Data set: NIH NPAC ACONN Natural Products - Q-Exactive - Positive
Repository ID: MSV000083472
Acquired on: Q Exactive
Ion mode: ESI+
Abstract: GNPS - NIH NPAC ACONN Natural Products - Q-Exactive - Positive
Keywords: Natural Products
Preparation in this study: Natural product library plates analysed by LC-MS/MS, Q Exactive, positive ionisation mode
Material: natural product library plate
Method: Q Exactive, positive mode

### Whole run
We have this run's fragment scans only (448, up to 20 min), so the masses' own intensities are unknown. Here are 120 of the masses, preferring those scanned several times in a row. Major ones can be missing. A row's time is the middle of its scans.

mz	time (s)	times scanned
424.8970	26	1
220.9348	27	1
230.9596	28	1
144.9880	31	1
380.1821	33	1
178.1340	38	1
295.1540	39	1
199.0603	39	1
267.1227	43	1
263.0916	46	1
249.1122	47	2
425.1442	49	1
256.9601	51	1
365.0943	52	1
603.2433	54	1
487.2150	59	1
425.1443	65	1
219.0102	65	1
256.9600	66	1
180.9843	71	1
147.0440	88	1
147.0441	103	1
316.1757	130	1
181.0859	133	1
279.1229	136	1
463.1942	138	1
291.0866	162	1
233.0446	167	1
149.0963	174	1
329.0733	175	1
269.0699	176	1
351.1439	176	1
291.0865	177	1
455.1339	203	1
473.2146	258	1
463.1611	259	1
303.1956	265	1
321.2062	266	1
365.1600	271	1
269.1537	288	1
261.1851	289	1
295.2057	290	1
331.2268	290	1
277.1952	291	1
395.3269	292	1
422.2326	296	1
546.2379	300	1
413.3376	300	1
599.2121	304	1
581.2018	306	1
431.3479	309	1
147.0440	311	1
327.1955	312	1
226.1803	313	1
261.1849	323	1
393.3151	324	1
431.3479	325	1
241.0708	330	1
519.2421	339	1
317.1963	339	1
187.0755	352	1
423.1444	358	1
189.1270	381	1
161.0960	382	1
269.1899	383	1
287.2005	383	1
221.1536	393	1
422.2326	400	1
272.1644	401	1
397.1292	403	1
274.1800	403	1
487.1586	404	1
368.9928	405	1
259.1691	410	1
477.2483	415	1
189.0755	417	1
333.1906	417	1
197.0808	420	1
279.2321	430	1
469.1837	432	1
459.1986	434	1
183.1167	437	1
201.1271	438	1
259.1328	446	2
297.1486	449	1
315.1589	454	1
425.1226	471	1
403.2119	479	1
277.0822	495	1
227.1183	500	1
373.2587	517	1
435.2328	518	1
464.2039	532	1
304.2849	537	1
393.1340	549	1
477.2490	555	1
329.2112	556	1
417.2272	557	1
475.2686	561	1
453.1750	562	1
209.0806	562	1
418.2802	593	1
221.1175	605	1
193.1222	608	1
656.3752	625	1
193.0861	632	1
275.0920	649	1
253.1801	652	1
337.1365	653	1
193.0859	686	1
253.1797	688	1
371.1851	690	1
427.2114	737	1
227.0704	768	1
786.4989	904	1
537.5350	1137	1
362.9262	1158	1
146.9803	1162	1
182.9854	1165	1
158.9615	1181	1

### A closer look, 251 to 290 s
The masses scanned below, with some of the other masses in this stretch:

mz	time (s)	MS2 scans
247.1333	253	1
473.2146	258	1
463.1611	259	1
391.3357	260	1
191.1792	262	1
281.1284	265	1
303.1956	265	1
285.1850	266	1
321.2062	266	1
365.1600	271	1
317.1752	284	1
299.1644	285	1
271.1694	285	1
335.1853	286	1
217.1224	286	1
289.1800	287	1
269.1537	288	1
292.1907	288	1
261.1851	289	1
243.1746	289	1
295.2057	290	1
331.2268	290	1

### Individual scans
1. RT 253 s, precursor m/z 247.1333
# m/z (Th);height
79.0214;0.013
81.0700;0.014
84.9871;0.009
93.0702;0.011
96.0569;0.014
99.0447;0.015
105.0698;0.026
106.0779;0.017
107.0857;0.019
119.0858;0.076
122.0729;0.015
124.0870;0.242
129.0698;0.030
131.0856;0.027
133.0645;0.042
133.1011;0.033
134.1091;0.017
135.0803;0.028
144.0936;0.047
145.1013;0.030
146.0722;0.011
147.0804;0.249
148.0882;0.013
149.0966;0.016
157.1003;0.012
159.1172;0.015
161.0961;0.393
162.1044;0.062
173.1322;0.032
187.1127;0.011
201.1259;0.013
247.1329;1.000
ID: Ion C15H19O3+, likely [M+H]+ of C15H18O3; structure open. (p = 0.83).
Chance of each structure for C15H18O3 [M+H]+:
  Leucodin, CC1=CC(=O)C2=C(C)CCC3C(C)C(=O)OC3C12, p=0.08
  C=C1C(=O)OC2CC(C)C3CC(=O)C(C)=C3CC12, p=0.04
  not listed, p=0.88
Fragment ions:
  105.0698 C8H9+
  107.0857 C8H11+
  119.0858 C9H11+
  129.0698 C10H9+
  131.0856 C10H11+
  133.0645 C9H9O+
  133.1011 C10H13+
  135.0803 C9H11O+
  144.0936 C11H12+•
  145.1013 C11H13+
  147.0804 C10H11O+
  149.0966 C10H13O+ (loss of C5H6O2)
  161.0961 C11H13O+ (loss of C4H6O2)
  162.1044 C11H14O+•
  173.1322 C13H17+ (loss of C2H2O3)
  247.1329 precursor

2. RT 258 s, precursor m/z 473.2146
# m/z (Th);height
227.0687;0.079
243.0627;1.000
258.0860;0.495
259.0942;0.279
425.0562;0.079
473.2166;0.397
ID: Composition C24H34NaO8+; not identified further. (p = 0.98).
Chance of each structure for C24H34O8 [M+Na]+:
  Luminacin D, CCCC(C(=O)c1cc(CC(C)C)c(O)c(C=O)c1O)C1CC(O)C2(OC2CC)C(O)O1, p=0.17
  not listed, p=0.83
Fragment ions:
  227.0687 C12H12NaO3+
  243.0627 C12H12NaO4+
  258.0860 C13H15NaO4+•
  259.0942 C13H16NaO4+
  473.2166 precursor

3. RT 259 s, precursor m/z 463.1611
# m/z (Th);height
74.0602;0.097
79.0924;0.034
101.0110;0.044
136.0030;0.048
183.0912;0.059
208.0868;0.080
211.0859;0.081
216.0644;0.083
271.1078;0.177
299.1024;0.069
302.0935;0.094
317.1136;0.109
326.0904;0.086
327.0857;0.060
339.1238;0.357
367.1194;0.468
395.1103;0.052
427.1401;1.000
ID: Ion C24H23N4O6+, likely [M+H]+ of C24H22N4O6; structure open. (p = 0.95).
Fragment ions:
  74.0602 C3H8NO+
  183.0912 C12H11N2+
  208.0868 C13H10N3+
  211.0859 C13H11N2O+
  271.1078 C15H15N2O3+
  299.1024 C16H15N2O4+
  317.1136 C16H17N2O5+
  327.0857 C18H15O6+
  367.1194 C22H15N4O2+
  427.1401 C24H19N4O4+ (loss of 2 H2O)

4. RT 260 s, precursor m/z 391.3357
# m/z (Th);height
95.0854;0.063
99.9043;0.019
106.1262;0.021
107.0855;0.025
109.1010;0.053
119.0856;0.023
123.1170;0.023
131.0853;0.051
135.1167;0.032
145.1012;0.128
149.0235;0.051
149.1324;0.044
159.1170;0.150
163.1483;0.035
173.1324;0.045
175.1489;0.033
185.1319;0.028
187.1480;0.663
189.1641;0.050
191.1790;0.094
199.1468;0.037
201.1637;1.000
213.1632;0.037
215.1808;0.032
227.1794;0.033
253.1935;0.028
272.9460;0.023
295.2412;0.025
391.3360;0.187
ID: Ion formula probably C29H43+. (p = 0.74).
Fragment ions:
  95.0854 C7H11+
  109.1010 C8H13+
  131.0853 C10H11+
  145.1012 C11H13+
  149.1324 C11H17+
  159.1170 C12H15+
  173.1324 C13H17+
  187.1480 C14H19+
  189.1641 C14H21+
  191.1790 C14H23+
  201.1637 C15H21+
  391.3360 precursor

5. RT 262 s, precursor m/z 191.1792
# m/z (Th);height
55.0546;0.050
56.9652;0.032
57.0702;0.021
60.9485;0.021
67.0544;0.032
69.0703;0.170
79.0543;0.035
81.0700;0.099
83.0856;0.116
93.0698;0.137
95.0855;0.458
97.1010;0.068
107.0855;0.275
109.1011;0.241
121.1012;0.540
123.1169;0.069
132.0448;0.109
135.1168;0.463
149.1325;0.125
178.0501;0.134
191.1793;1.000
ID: Composition C14H23+; not identified further. (p = 1.00).
Fragment ions:
  55.0546 C4H7+
  67.0544 C5H7+
  69.0703 C5H9+
  79.0543 C6H7+
  81.0700 C6H9+
  83.0856 C6H11+
  93.0698 C7H9+ (loss of C7H14)
  95.0855 C7H11+ (loss of C7H12)
  97.1010 C7H13+ (loss of C7H10)
  107.0855 C8H11+ (loss of C6H12)
  109.1011 C8H13+ (loss of C6H10)
  121.1012 C9H13+ (loss of C5H10)
  123.1169 C9H15+ (loss of C5H8)
  135.1168 C10H15+ (loss of C4H8)
  149.1325 C11H17+ (loss of C3H6)
  191.1793 precursor

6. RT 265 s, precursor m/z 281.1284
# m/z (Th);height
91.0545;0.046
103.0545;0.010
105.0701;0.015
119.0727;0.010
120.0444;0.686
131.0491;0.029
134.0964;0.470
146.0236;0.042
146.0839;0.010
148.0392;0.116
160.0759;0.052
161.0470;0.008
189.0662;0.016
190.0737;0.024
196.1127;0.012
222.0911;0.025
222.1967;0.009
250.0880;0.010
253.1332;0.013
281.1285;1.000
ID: Putatively cyclopeptine (C17H16N2O2, [M+H]+): CN1C(=O)c2ccccc2N=C(O)C1Cc1ccccc1. Belongs to Benzodiazepines.
Fragment ions:
  91.0545 C7H7+ benzyl/tropylium
  120.0444 C7H6NO+
  131.0491 C9H7O+
  134.0964 C9H12N+
  148.0392 C8H6NO2+
  160.0759 C10H10NO+
  189.0662 C10H9N2O2+ (piece *C1C(O)=Nc2ccccc2C(=O)N1C)
  196.1127 C14H14N+ (loss of C3H3NO2)
  222.0911 C15H12NO+ (loss of C2H5NO)
  281.1285 precursor

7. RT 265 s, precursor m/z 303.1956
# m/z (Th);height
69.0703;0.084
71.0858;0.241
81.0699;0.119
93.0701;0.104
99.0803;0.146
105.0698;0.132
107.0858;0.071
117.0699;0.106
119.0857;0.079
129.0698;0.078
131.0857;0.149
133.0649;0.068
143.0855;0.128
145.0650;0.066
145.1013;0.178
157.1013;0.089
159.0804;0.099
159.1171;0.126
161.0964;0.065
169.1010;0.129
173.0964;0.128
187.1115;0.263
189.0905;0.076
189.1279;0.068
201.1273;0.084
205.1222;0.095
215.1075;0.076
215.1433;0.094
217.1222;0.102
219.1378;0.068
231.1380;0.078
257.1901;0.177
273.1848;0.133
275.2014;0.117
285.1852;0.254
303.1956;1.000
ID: Composition C19H27O3+; not identified further. (p = 0.99).
Chance of each structure for C19H28O4 [M+H-H2O]+:
  CCCCCC(=O)C=CC1=C(CCCCCC(=O)O)C(=O)CC1 (in silico), p=0.16
  CCCCC(O)C#CC1=C(CCCCCCC(=O)O)C(=O)CC1, p=0.05
  not listed, p=0.79
Fragment ions:
  69.0703 C5H9+
  71.0858 C5H11+
  81.0699 C6H9+
  93.0701 C7H9+
  99.0803 C6H11O+
  105.0698 C8H9+
  107.0858 C8H11+
  117.0699 C9H9+
  119.0857 C9H11+
  129.0698 C10H9+
  131.0857 C10H11+
  133.0649 C9H9O+
  143.0855 C11H11+
  145.0650 C10H9O+
  145.1013 C11H13+
  157.1013 C12H13+
  159.0804 C11H11O+
  159.1171 C12H15+
  161.0964 C11H13O+
  169.1010 C13H13+
  173.0964 C12H13O+
  187.1115 C13H15O+
  189.0905 C12H13O2+
  189.1279 C13H17O+
  201.1273 C14H17O+
  205.1222 C13H17O2+ (loss of C6H10O)
  215.1075 C14H15O2+ (loss of C5H12O)
  215.1433 C15H19O+ (loss of C4H8O2)
  217.1222 C14H17O2+ (loss of C5H10O)
  219.1378 C14H19O2+ (loss of C5H8O)
  231.1380 C15H19O2+ (loss of C4H8O)
  257.1901 C18H25O+ (loss of CH2O2)
  273.1848 C18H25O2+ (loss of CH2O)
  275.2014 C18H27O2+ (loss of CO)
  285.1852 C19H25O2+ (loss of H2O)
  303.1956 precursor

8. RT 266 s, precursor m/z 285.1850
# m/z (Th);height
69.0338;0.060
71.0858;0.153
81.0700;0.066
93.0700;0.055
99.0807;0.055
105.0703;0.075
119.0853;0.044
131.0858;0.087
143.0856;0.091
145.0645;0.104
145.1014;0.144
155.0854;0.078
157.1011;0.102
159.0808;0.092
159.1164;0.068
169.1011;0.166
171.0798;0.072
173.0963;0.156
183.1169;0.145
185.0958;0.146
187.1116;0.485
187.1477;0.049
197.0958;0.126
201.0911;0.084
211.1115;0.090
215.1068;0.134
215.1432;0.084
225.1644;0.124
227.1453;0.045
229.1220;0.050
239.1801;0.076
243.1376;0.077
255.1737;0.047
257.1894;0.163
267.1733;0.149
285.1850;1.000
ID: Composition C19H25O2+; not identified further. (p = 0.99).
Fragment ions:
  69.0338 C4H5O+
  71.0858 C5H11+
  81.0700 C6H9+
  93.0700 C7H9+
  99.0807 C6H11O+
  105.0703 C8H9+
  119.0853 C9H11+
  131.0858 C10H11+
  143.0856 C11H11+
  145.0645 C10H9O+
  145.1014 C11H13+
  155.0854 C12H11+
  157.1011 C12H13+
  159.0808 C11H11O+
  159.1164 C12H15+
  169.1011 C13H13+
  171.0798 C12H11O+
  173.0963 C12H13O+
  183.1169 C14H15+
  185.0958 C13H13O+
  187.1116 C13H15O+ (loss of C6H10O)
  187.1477 C14H19+ (loss of C5H6O2)
  197.0958 C14H13O+ (loss of C5H12O)
  201.0911 C13H13O2+ (loss of C6H12)
  211.1115 C15H15O+ (loss of C4H10O)
  215.1068 C14H15O2+ (loss of C5H10)
  215.1432 C15H19O+ (loss of C4H6O)
  225.1644 C17H21+ (loss of C2H4O2)
  229.1220 C15H17O2+ (loss of C4H8)
  239.1801 C18H23+ (loss of CH2O2)
  243.1376 C16H19O2+ (loss of C3H6)
  255.1737 C18H23O+ (loss of CH2O)
  257.1894 C18H25O+ (loss of CO)
  285.1850 precursor

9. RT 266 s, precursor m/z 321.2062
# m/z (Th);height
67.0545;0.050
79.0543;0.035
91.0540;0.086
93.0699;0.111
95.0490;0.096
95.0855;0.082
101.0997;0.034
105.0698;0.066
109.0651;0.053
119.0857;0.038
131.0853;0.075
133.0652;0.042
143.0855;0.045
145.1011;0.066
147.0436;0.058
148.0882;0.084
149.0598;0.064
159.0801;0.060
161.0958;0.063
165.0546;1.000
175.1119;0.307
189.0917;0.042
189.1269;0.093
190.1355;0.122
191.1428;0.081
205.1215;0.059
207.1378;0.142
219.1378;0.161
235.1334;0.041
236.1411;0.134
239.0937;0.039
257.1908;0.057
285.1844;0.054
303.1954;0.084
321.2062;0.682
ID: Composition C19H29O4+; not identified further. (p = 0.99).
Fragment ions:
  67.0545 C5H7+
  91.0540 C7H7+
  93.0699 C7H9+
  95.0490 C6H7O+
  95.0855 C7H11+
  105.0698 C8H9+
  109.0651 C7H9O+
  131.0853 C10H11+
  133.0652 C9H9O+
  143.0855 C11H11+
  145.1011 C11H13+
  147.0436 C9H7O2+
  149.0598 C9H9O2+
  159.0801 C11H11O+
  161.0958 C11H13O+
  165.0546 C9H9O3+
  175.1119 C12H15O+
  189.0917 C12H13O2+
  189.1269 C13H17O+
  190.1355 C13H18O+•
  191.1428 C13H19O+
  205.1215 C13H17O2+
  207.1378 C13H19O2+
  219.1378 C14H19O2+
  235.1334 C14H19O3+ (loss of C5H10O)
  236.1411 C14H20O3+•
  257.1908 C18H25O+ (loss of CH2O2 + H2O)
  285.1844 C19H25O2+ (loss of 2 H2O)
  303.1954 C19H27O3+ (loss of H2O)
  321.2062 precursor

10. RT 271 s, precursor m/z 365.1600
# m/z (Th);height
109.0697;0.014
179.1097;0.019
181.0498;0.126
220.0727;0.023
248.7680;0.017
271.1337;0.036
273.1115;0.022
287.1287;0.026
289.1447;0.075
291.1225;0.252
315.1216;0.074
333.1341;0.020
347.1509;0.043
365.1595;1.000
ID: Tentatively Penithochromone Q, COC(=O)CC(O)CCCCc1cc(=O)c2c(OC)cc(OC)cc2o1 (C19H24O7, [M+H]+). (p = 0.70). Class: Benzopyrans.
Chance of each structure for C19H24O7 [M+H]+:
  Penithochromone Q, COC(=O)CC(O)CCCCc1cc(=O)c2c(OC)cc(OC)cc2o1, p=0.70
  not listed, p=0.30
Fragment ions:
  181.0498 C9H9O4+
  271.1337 C17H19O3+ (loss of C2H6O4)
  273.1115 C16H17O4+ (loss of C3H8O3)
  287.1287 C17H19O4+ (loss of C2H6O3)
  291.1225 C16H19O5+ (loss of C3H6O2)
  333.1341 C18H21O6+ (loss of CH4O)
  365.1595 precursor

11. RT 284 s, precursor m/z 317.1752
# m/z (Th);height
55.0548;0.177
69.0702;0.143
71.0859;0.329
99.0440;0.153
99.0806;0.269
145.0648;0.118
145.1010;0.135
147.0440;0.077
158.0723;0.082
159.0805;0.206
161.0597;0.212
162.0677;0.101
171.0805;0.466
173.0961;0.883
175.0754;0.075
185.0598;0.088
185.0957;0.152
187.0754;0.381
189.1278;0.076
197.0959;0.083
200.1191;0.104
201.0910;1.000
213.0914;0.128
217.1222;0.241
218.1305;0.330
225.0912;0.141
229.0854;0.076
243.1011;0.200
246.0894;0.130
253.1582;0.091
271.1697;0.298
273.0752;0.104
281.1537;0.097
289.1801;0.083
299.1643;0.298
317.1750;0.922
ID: Composition C19H25O4+; not identified further. (p = 0.99).
Fragment ions:
  55.0548 C4H7+
  69.0702 C5H9+
  71.0859 C5H11+
  99.0440 C5H7O2+
  99.0806 C6H11O+
  145.0648 C10H9O+
  145.1010 C11H13+
  147.0440 C9H7O2+
  159.0805 C11H11O+
  161.0597 C10H9O2+
  162.0677 C10H10O2+•
  171.0805 C12H11O+
  173.0961 C12H13O+
  175.0754 C11H11O2+
  185.0598 C12H9O2+
  185.0957 C13H13O+
  187.0754 C12H11O2+
  189.1278 C13H17O+
  197.0959 C14H13O+
  200.1191 C14H16O+•
  201.0910 C13H13O2+
  213.0914 C14H13O2+
  217.1222 C14H17O2+
  218.1305 C14H18O2+•
  229.0854 C14H13O3+ (loss of C5H12O)
  243.1011 C15H15O3+ (loss of C4H10O)
  246.0894 C14H14O4+•
  253.1582 C18H21O+ (loss of CH2O2 + H2O)
  271.1697 C18H23O2+ (loss of CH2O2)
  281.1537 C19H21O2+ (loss of 2 H2O)
  289.1801 C18H25O3+ (loss of CO)
  299.1643 C19H23O3+ (loss of H2O)
  317.1750 precursor

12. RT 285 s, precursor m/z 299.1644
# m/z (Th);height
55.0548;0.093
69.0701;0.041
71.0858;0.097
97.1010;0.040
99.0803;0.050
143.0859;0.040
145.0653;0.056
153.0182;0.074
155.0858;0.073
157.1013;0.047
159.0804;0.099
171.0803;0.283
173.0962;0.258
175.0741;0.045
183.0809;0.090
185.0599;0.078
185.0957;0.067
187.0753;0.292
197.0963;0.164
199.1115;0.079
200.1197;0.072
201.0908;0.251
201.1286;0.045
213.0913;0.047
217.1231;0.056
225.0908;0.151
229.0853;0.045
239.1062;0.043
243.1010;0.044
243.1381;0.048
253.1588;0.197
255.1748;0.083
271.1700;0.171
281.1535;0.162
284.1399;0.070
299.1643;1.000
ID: Composition C19H23O3+; not identified further. (p = 0.99).
Fragment ions:
  55.0548 C4H7+
  69.0701 C5H9+
  71.0858 C5H11+
  97.1010 C7H13+
  99.0803 C6H11O+
  143.0859 C11H11+
  145.0653 C10H9O+
  155.0858 C12H11+
  157.1013 C12H13+
  159.0804 C11H11O+
  171.0803 C12H11O+
  173.0962 C12H13O+
  183.0809 C13H11O+
  185.0599 C12H9O2+
  185.0957 C13H13O+
  187.0753 C12H11O2+
  197.0963 C14H13O+
  199.1115 C14H15O+
  200.1197 C14H16O+•
  201.0908 C13H13O2+ (loss of C6H10O)
  213.0913 C14H13O2+ (loss of C5H10O)
  217.1231 C14H17O2+ (loss of C5H6O)
  225.0908 C15H13O2+ (loss of C4H10O)
  229.0853 C14H13O3+ (loss of C5H10)
  239.1062 C16H15O2+ (loss of C3H8O)
  243.1010 C15H15O3+ (loss of C4H8)
  243.1381 C16H19O2+ (loss of C3H4O)
  253.1588 C18H21O+ (loss of CH2O2)
  255.1748 C18H23O+ (loss of CO2)
  271.1700 C18H23O2+ (loss of CO)
  281.1535 C19H21O2+ (loss of H2O)
  284.1399 C18H20O3+•
  299.1643 precursor

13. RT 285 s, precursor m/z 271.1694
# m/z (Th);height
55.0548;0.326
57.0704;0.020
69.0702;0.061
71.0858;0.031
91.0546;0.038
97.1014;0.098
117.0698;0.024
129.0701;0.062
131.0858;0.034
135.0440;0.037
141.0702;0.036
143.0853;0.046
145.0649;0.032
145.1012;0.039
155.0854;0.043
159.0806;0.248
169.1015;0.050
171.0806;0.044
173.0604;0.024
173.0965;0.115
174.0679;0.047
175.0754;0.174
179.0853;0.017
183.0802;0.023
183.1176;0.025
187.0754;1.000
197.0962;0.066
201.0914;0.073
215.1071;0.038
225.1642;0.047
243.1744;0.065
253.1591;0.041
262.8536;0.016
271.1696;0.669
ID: Composition C18H23O2+; not identified further. (p = 0.98).
Fragment ions:
  55.0548 C4H7+
  69.0702 C5H9+
  97.1014 C7H13+
  129.0701 C10H9+
  143.0853 C11H11+
  155.0854 C12H11+
  159.0806 C11H11O+
  169.1015 C13H13+
  171.0806 C12H11O+
  173.0965 C12H13O+ (loss of C6H10O)
  175.0754 C11H11O2+ (loss of C7H12)
  187.0754 C12H11O2+ (loss of C6H12)
  197.0962 C14H13O+ (loss of C4H10O)
  201.0914 C13H13O2+ (loss of C5H10)
  225.1642 C17H21+ (loss of CH2O2)
  243.1744 C17H23O+ (loss of CO)
  253.1591 C18H21O+ (loss of H2O)
  271.1696 precursor

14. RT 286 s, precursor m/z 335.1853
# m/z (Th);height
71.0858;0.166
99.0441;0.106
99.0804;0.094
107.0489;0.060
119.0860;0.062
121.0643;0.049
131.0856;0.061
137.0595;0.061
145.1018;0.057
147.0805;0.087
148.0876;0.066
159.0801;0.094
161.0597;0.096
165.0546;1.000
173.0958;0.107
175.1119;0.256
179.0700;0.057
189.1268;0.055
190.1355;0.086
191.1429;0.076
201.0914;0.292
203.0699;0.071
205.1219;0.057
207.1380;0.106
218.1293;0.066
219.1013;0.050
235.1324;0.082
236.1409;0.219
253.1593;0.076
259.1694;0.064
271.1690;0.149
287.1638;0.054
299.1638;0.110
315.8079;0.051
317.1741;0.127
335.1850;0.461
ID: Composition C19H27O5+; not identified further. (p = 0.99).
Fragment ions:
  71.0858 C5H11+
  99.0441 C5H7O2+
  99.0804 C6H11O+
  107.0489 C7H7O+
  119.0860 C9H11+
  121.0643 C8H9O+
  131.0856 C10H11+
  137.0595 C8H9O2+
  145.1018 C11H13+
  147.0805 C10H11O+
  159.0801 C11H11O+
  161.0597 C10H9O2+
  165.0546 C9H9O3+
  173.0958 C12H13O+
  175.1119 C12H15O+
  179.0700 C10H11O3+
  189.1268 C13H17O+
  191.1429 C13H19O+
  201.0914 C13H13O2+
  203.0699 C12H11O3+
  205.1219 C13H17O2+
  207.1380 C13H19O2+
  219.1013 C13H15O3+
  235.1324 C14H19O3+
  236.1409 C14H20O3+•
  253.1593 C18H21O+
  259.1694 C17H23O2+ (loss of C2H4O3)
  271.1690 C18H23O2+ (loss of CH2O2 + H2O)
  287.1638 C18H23O3+ (loss of CH4O2)
  299.1638 C19H23O3+ (loss of 2 H2O)
  317.1741 C19H25O4+ (loss of H2O)
  335.1850 precursor

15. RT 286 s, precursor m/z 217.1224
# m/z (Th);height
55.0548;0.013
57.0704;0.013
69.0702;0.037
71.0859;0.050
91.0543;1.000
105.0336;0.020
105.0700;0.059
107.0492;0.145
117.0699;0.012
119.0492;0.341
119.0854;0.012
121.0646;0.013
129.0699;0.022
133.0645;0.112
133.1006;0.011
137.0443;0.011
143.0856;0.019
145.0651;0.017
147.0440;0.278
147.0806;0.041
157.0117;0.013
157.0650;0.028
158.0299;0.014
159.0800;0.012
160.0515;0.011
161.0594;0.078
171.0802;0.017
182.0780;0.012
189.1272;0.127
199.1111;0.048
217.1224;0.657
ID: Composition C14H17O2+; not identified further. (p = 0.99).
Fragment ions:
  71.0859 C5H11+
  91.0543 C7H7+
  105.0700 C8H9+
  107.0492 C7H7O+
  119.0492 C8H7O+ (loss of C6H10O)
  133.0645 C9H9O+ (loss of C5H8O)
  147.0440 C9H7O2+ (loss of C5H10)
  147.0806 C10H11O+ (loss of C4H6O)
  161.0594 C10H9O2+ (loss of C4H8)
  189.1272 C13H17O+ (loss of CO)
  199.1111 C14H15O+ (loss of H2O)
  217.1224 precursor

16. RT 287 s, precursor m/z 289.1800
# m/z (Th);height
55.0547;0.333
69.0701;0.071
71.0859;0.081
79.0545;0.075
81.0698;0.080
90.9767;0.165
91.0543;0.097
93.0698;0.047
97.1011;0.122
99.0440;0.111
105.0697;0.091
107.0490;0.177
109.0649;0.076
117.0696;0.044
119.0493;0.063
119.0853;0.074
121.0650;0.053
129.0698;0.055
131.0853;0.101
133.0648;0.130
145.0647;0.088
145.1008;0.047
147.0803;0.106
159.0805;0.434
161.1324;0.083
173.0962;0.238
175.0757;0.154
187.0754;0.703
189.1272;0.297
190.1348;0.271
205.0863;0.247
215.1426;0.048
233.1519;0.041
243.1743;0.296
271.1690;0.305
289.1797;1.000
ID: Composition C18H25O3+; not identified further. (p = 0.99).
Fragment ions:
  55.0547 C4H7+
  69.0701 C5H9+
  71.0859 C5H11+
  79.0545 C6H7+
  81.0698 C6H9+
  91.0543 C7H7+
  93.0698 C7H9+
  97.1011 C7H13+
  99.0440 C5H7O2+
  105.0697 C8H9+
  107.0490 C7H7O+
  109.0649 C7H9O+
  117.0696 C9H9+
  119.0493 C8H7O+
  119.0853 C9H11+
  121.0650 C8H9O+
  129.0698 C10H9+
  131.0853 C10H11+
  133.0648 C9H9O+
  145.0647 C10H9O+
  145.1008 C11H13+
  147.0803 C10H11O+
  159.0805 C11H11O+
  161.1324 C12H17+
  173.0962 C12H13O+
  175.0757 C11H11O2+
  187.0754 C12H11O2+
  189.1272 C13H17O+
  190.1348 C13H18O+•
  205.0863 C12H13O3+ (loss of C6H12)
  215.1426 C15H19O+ (loss of C3H6O2)
  243.1743 C17H23O+ (loss of CH2O2)
  271.1690 C18H23O2+ (loss of H2O)
  289.1797 precursor

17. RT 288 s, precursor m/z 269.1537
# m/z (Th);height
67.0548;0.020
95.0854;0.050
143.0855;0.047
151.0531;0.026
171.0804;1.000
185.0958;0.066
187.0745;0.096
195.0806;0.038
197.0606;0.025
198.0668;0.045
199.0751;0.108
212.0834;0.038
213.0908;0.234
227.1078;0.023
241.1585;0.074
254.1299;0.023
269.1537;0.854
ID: Composition C18H21O2+; not identified further. (p = 0.95).
Fragment ions:
  95.0854 C7H11+
  143.0855 C11H11+
  171.0804 C12H11O+ (loss of C6H10O)
  185.0958 C13H13O+ (loss of C5H8O)
  187.0745 C12H11O2+ (loss of C6H10)
  199.0751 C13H11O2+ (loss of C5H10)
  213.0908 C14H13O2+ (loss of C4H8)
  241.1585 C17H21O+ (loss of CO)
  269.1537 precursor

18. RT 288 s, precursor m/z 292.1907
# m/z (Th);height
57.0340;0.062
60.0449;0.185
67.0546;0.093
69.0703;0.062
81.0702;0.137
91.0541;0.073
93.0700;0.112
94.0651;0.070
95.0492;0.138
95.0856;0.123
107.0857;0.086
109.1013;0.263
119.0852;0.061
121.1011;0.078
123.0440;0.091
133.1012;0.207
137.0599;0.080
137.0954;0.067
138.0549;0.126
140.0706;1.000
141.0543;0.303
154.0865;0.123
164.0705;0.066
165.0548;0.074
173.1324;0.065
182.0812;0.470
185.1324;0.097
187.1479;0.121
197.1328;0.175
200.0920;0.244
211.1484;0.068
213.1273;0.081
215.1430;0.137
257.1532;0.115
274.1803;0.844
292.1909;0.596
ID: Ion formula probably C17H26NO3+. (p = 0.83).
Chance of each structure for C17H25NO3 [M+H]+:
  CC=CC(C)=CC(C)C(=O)CCCC1CC(=O)NC(=O)C1 (in silico), p=0.12
  not listed, p=0.88
Fragment ions:
  57.0340 C3H5O+
  60.0449 C2H6NO+
  67.0546 C5H7+
  69.0703 C5H9+
  81.0702 C6H9+
  91.0541 C7H7+
  93.0700 C7H9+
  94.0651 C6H8N+
  95.0492 C6H7O+
  95.0856 C7H11+
  107.0857 C8H11+
  109.1013 C8H13+
  119.0852 C9H11+
  121.1011 C9H13+
  123.0440 C7H7O2+
  133.1012 C10H13+
  137.0599 C8H9O2+
  137.0954 C9H13O+
  138.0549 C7H8NO2+
  140.0706 C7H10NO2+
  141.0543 C7H9O3+
  154.0865 C8H12NO2+
  164.0705 C9H10NO2+
  165.0548 C9H9O3+
  173.1324 C13H17+
  182.0812 C9H12NO3+
  185.1324 C14H17+
  187.1479 C14H19+
  197.1328 C15H17+
  211.1484 C16H19+
  213.1273 C15H17O+
  215.1430 C15H19O+ (loss of C2H7NO2)
  257.1532 C17H21O2+ (loss of H2O + NH3)
  274.1803 C17H24NO2+ (loss of H2O)
  292.1909 precursor

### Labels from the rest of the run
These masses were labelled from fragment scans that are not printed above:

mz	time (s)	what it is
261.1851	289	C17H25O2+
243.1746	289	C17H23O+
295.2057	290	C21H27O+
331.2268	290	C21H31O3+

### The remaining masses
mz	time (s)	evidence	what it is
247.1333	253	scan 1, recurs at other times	probably C15H18O3 [M+H]+ (perhaps background, or a peak's tail)
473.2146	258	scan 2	C24H34NaO8+
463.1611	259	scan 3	probably C24H22N4O6 [M+H]+
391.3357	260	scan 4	tentatively C29H43+
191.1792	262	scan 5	C14H23+
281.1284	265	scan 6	putatively cyclopeptine, C17H16N2O2 [M+H]+
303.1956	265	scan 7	C19H27O3+
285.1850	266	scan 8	C19H25O2+
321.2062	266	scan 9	C19H29O4+
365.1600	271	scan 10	tentatively Penithochromone Q, C19H24O7 [M+H]+
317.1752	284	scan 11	C19H25O4+
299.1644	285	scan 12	C19H23O3+
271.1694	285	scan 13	C18H23O2+
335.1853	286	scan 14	C19H27O5+
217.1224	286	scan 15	C14H17O2+
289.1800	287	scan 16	C18H25O3+
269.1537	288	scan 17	C18H21O2+
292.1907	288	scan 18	tentatively C17H26NO3+